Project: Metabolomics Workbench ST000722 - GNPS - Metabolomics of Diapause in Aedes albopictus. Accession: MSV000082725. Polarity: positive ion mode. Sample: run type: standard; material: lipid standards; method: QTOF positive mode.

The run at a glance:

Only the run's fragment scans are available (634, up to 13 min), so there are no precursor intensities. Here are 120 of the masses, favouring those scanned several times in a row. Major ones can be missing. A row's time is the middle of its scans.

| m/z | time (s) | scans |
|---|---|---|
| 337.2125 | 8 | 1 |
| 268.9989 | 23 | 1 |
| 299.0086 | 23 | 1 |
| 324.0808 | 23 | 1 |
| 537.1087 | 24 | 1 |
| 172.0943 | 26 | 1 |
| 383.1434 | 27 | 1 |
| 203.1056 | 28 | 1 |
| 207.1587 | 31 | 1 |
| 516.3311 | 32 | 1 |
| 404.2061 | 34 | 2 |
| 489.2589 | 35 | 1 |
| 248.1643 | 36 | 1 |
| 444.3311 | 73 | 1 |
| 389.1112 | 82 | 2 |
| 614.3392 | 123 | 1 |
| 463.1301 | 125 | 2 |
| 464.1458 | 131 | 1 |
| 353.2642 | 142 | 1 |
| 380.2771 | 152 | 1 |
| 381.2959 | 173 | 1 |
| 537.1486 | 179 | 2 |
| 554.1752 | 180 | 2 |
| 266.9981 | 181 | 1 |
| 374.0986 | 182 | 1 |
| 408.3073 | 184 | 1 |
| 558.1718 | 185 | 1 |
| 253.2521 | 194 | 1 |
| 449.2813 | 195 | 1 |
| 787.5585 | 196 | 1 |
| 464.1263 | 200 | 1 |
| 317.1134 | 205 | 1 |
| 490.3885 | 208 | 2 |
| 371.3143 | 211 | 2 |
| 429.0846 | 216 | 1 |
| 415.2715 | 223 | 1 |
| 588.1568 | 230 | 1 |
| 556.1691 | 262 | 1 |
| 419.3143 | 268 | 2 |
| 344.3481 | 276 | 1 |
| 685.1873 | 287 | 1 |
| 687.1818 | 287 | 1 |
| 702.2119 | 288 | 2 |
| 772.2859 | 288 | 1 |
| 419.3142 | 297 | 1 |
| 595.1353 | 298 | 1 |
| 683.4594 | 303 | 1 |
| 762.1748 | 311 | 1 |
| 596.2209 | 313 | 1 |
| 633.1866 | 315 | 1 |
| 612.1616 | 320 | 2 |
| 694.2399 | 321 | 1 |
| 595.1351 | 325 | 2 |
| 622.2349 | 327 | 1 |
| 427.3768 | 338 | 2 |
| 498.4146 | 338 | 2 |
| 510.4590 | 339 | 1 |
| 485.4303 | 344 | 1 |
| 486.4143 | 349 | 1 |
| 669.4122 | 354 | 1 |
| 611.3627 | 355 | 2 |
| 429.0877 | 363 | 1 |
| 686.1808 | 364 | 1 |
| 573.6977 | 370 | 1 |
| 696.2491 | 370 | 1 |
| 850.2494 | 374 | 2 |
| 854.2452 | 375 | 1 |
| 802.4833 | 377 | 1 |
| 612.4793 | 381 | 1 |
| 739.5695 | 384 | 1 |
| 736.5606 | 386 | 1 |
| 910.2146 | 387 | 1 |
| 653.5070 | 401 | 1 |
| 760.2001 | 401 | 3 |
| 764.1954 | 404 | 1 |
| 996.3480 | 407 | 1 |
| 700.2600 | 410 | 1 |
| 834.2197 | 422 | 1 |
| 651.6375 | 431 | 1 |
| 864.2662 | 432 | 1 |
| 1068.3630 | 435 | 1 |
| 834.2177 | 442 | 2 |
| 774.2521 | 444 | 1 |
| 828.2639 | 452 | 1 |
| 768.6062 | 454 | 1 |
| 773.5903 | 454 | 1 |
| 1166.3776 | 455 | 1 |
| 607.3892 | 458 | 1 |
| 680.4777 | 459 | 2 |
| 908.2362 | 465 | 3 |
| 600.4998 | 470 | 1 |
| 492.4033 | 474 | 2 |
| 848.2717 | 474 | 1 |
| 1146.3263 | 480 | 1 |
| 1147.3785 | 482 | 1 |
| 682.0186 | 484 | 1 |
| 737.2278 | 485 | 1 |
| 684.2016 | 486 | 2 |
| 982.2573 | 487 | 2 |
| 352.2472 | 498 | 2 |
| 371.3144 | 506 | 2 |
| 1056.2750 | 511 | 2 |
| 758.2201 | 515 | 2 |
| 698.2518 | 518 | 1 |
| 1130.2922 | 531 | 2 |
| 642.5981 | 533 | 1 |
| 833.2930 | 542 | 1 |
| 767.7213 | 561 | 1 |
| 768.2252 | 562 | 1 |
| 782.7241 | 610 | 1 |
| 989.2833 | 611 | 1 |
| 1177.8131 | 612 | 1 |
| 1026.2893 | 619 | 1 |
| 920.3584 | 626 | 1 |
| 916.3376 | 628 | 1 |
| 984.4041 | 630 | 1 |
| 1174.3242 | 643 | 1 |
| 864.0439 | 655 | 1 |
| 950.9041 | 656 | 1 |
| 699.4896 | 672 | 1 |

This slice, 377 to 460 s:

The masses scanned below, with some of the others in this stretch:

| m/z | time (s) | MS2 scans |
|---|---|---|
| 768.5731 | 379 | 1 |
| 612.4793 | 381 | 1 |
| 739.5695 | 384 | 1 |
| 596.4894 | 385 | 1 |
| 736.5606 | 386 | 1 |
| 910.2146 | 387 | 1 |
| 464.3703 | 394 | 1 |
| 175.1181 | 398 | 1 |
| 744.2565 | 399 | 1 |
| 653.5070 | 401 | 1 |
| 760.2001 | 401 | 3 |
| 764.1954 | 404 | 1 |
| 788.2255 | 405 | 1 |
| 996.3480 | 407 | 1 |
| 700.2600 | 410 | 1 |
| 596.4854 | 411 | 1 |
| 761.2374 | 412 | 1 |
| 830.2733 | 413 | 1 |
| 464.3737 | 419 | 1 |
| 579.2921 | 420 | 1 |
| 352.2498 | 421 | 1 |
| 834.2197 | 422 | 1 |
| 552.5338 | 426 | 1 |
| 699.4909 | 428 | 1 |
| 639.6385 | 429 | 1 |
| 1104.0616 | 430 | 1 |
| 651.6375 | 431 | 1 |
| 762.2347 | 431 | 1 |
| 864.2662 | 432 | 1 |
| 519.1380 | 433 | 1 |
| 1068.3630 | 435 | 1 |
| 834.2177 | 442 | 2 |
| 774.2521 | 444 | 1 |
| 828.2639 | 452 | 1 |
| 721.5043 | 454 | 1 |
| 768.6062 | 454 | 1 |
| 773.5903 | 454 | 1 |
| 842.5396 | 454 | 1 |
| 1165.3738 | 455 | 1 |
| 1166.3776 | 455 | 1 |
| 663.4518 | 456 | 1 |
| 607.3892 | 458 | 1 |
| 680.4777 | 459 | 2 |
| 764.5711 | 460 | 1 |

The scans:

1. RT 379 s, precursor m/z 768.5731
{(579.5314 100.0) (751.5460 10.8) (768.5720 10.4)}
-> Lipid: PG 34:0 (C40H79O10P, [M+NH4]+). Sum composition; the individual chains are not resolved.
Peak assignments:
  579.5314 C37H71O4+
  751.5460 C40H80O10P+ loss of NH3
  768.5720 precursor

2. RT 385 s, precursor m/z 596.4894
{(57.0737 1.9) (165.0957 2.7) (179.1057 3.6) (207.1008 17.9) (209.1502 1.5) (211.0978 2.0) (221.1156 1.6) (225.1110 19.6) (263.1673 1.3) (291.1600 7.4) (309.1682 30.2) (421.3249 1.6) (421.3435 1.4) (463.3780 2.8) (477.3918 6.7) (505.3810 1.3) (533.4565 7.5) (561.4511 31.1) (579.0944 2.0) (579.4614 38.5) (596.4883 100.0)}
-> Ion formula probably C35H66NO6+. Confidence 0.66.
Peak assignments:
  179.1057 C11H15O2+
  207.1008 C12H15O3+
  221.1156 C13H17O3+
  225.1110 C12H17O4+
  291.1600 C17H23O4+
  309.1682 C17H25O5+
  463.3780 C29H51O4+ loss of C6H15NO2
  477.3918 C30H53O4+ loss of C5H13NO2
  533.4565 C34H61O4+ loss of CH5NO2
  561.4511 C35H61O5+ loss of H2O + NH3
  579.4614 C35H63O6+ loss of NH3
  596.4883 precursor

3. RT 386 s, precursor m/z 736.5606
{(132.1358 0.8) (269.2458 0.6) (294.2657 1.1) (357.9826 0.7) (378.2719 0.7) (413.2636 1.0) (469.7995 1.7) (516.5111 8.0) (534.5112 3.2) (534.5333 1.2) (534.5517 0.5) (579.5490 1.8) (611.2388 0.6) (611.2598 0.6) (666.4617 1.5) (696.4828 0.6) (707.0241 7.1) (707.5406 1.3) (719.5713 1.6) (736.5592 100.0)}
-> Ion formula probably C41H80NNaO6P+. Another ion of the same compound would help confirm this. Confidence 0.55.
Peak assignments:
  269.2458 C17H33O2+
  736.5592 precursor

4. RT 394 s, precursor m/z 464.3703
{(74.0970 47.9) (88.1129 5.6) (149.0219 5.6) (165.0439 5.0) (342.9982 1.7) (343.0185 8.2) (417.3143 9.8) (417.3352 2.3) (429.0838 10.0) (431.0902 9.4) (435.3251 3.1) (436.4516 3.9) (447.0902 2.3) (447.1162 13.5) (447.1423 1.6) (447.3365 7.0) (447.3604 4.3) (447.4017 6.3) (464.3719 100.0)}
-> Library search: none. Formula: undetermined. Small ions: 88.1129 C5H14N+, 74.0970 C4H12N+.

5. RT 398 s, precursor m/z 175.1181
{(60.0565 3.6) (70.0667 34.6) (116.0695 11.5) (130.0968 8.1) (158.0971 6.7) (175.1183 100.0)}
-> The ion is C6H15N4O2+. This scan alone may not settle the call.

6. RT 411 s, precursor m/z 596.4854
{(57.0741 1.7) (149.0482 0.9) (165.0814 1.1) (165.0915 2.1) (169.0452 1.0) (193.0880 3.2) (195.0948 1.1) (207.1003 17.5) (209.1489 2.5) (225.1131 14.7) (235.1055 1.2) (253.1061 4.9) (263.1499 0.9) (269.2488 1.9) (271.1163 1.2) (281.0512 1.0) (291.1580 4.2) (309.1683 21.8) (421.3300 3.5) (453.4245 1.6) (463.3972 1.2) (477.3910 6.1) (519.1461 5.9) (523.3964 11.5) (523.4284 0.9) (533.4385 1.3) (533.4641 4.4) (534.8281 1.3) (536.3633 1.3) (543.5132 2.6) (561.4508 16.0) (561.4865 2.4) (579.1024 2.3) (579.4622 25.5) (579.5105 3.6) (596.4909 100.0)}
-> Ion formula probably C35H66NO6+. Confidence 0.66.
Peak assignments:
  165.0915 C10H13O2+
  193.0880 C14H11N+•
  207.1003 C12H15O3+
  225.1131 C12H17O4+
  253.1061 C13H17O5+
  269.2488 C17H33O2+
  271.1163 C13H19O6+
  291.1580 C17H23O4+
  309.1683 C17H25O5+
  421.3300 C26H45O4+ loss of C9H21NO2
  463.3972 C26H55O6+ loss of C9H11N
  477.3910 C30H53O4+ loss of C5H13NO2
  523.3964 C31H55O6+ loss of C4H11N
  561.4508 C35H61O5+ loss of H2O + NH3
  579.4622 C35H63O6+ loss of NH3
  596.4909 precursor

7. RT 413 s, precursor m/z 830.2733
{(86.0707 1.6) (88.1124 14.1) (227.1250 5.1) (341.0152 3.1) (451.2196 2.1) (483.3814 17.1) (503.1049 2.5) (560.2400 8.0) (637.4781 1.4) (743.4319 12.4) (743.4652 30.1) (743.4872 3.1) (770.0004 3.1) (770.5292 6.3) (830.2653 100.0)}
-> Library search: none. Formula: undetermined. Small ions: 88.1124 C5H14N+, 86.0707 C3H8N3+.

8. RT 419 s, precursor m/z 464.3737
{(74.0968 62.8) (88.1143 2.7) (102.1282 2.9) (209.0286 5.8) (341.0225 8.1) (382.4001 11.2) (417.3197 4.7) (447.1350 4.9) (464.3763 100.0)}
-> Ion formula probably C28H50NO4+. Confidence 0.76. Class: Steroids and steroid derivatives.
Peak assignments:
  74.0968 C4H12N+
  102.1282 C6H16N+
  464.3763 precursor

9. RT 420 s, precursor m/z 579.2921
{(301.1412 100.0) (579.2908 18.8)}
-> Ion formula probably C32H44NaO8+. Confidence 0.64.

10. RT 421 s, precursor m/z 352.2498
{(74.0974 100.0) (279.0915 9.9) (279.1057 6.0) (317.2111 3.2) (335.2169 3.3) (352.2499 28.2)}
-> The ion is C20H34NO4+. Confidence 0.97.
Peak assignments:
  74.0974 C4H12N+
  352.2499 precursor

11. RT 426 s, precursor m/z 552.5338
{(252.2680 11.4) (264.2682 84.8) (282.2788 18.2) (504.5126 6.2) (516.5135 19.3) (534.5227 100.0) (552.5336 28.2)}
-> Fragments are those of a ceramide. Mass fits Cer 18:1;O2/17:0, C35H69NO3, as [M+H]+.
Peak assignments:
  252.2680 C17H34N+
  264.2682 C18H34N+
  282.2788 C18H36NO+
  504.5126 C34H66NO+ loss of CH4O2
  516.5135 C35H66NO+ loss of 2 H2O
  534.5227 C35H68NO2+ loss of H2O
  552.5336 precursor

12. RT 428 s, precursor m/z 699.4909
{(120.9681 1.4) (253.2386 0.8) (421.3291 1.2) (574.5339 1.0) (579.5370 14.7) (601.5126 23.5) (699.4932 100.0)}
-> Likely formula C37H73O8P ([M+Na]+, ion C37H73NaO8P+). This scan alone may not settle the call. Confidence 0.74.
Peak assignments:
  120.9681 C2H2O4P+
  601.5126 C37H70NaO4+ loss of H3PO4
  699.4932 precursor

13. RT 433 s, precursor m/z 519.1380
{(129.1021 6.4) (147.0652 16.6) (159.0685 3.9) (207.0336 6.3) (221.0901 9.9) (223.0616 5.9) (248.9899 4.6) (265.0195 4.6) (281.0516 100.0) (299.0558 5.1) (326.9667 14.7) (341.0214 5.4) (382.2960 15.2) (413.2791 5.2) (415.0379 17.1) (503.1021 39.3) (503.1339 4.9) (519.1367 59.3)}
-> Reads as siloxane background ion. Confidence 0.95.

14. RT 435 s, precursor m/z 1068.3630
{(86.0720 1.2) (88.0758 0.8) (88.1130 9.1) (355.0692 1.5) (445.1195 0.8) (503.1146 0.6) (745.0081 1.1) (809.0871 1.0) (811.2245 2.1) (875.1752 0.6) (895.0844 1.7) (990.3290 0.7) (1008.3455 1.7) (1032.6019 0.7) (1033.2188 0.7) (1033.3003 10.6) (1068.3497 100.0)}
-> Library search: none. Formula: undetermined. Losses from the precursor: C2H4O2 to 1008.3455. Small ions: 88.1130 C5H14N+, 88.0758 C4H10NO+.

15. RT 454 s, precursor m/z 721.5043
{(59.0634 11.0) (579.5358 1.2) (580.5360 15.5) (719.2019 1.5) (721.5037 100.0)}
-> Ion formula probably C44H70N2O4P+. Another ion of the same compound would help confirm this.

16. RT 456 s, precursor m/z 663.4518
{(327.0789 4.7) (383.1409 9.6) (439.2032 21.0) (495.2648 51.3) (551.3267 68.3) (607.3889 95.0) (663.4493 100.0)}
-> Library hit: Tris(2,4-di-tert-butylphenyl)phosphate; C42H63O4P; [M+H]+; CC(C)(C)c1ccc(OP(=O)(Oc2ccc(C(C)(C)C)cc2C(C)(C)C)Oc2ccc(C(C)(C)C)cc2C(C)(C)C)c(C(C)(C)C)c1. (Organic phosphoric acids and derivatives).
Peak assignments:
  383.1409 C22H24O4P+
  439.2032 C26H32O4P+
  495.2648 C30H40O4P+ loss of C12H24
  551.3267 C34H48O4P+ loss of C8H16
  607.3889 C38H56O4P+ loss of C4H8
  663.4493 precursor

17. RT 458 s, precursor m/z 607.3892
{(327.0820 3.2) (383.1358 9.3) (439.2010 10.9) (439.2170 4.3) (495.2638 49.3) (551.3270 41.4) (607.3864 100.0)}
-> Likely formula C38H55O4P ([M+H]+, ion C38H56O4P+). Confidence 0.86.
Peak assignments:
  439.2010 C26H32O4P+ loss of C12H24
  495.2638 C30H40O4P+ loss of C8H16
  551.3270 C34H48O4P+ loss of C4H8
  607.3864 precursor
Chance of each structure for C38H55O4P [M+H]+:
  CC(C)(C)c1ccc(OP(=O)(Oc2ccc(C(C)(C)C)cc2C(C)(C)C)Oc2ccc(C(C)(C)C)cc2C(C)(C)C)cc1 (in silico) (16%)
  (2-tert-butylphenyl) bis(2,4-ditert-butylphenyl) phosphate, CC(C)(C)c1ccc(OP(=O)(Oc2ccccc2C(C)(C)C)Oc2ccc(C(C)(C)C)cc2C(C)(C)C)c(C(C)(C)C)c1 (4%)
  other (80%)

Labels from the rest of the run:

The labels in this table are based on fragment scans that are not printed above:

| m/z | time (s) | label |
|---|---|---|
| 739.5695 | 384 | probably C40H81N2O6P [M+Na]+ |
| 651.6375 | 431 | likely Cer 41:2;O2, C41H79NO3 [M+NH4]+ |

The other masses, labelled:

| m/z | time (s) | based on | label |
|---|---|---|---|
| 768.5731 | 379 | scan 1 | PG 34:0 or its isomer BMP, C40H79O10P [M+NH4]+ |
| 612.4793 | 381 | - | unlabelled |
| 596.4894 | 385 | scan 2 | tentatively C35H66NO6+ |
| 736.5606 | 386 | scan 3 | tentatively C41H80NNaO6P+ |
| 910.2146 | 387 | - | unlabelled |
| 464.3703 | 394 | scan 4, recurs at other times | unlabelled (perhaps background, or a peak's tail) |
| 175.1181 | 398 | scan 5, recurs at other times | probably C6H15N4O2+ (perhaps background, or a peak's tail) |
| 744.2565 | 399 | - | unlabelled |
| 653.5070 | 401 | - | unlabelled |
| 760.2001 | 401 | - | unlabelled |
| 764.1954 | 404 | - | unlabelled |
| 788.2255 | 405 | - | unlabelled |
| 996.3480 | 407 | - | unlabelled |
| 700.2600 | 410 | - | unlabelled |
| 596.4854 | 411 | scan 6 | tentatively C35H66NO6+ |
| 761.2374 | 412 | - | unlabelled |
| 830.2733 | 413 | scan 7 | unlabelled |
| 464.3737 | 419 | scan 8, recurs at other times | tentatively C28H50NO4+ (perhaps background, or a peak's tail) |
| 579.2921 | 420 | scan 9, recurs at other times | tentatively C32H44NaO8+ (perhaps background, or a peak's tail) |
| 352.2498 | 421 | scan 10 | C20H34NO4+ |
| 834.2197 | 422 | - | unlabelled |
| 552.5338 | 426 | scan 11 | Cer 18:1;O2/17:0, C35H69NO3 [M+H]+ |
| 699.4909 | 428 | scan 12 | probably C37H73O8P [M+Na]+ |
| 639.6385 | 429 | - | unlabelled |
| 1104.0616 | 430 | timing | probably [2M+H]+ of the molecule that gives 552.5338 (Cer 18:1;O2/17:0) |
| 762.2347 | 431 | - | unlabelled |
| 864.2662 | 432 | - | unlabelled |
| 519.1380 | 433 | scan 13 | probably a siloxane background ion |
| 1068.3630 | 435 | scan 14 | unlabelled |
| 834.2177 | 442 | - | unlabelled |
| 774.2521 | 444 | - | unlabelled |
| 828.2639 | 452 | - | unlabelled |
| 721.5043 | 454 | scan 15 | tentatively C44H70N2O4P+ |
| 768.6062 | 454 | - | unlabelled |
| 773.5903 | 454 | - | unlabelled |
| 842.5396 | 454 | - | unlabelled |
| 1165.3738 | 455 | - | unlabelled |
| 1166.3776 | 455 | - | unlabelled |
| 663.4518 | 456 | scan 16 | putatively Tris(2,4-di-tert-butylphenyl)phosphate, C42H63O4P [M+H]+, usually a lab contaminant |
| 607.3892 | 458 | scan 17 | probably C38H55O4P [M+H]+ |
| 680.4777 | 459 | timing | probably [M+NH4]+ of the molecule that gives 663.4518 (putatively Tris(2,4-di-tert-butylphenyl)phosphate), usually a lab contaminant |
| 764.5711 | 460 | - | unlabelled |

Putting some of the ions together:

- At 426 s, 2 masses probably come from one molecule, Cer 18:1;O2/17:0 (C35H69NO3): 552.5338 [M+H]+ and 1104.0616 [2M+H]+.
- At 456 s, 2 masses probably come from one molecule, putatively Tris(2,4-di-tert-butylphenyl)phosphate (C42H63O4P), usually a lab contaminant: 663.4518 [M+H]+ and 680.4777 [M+NH4]+.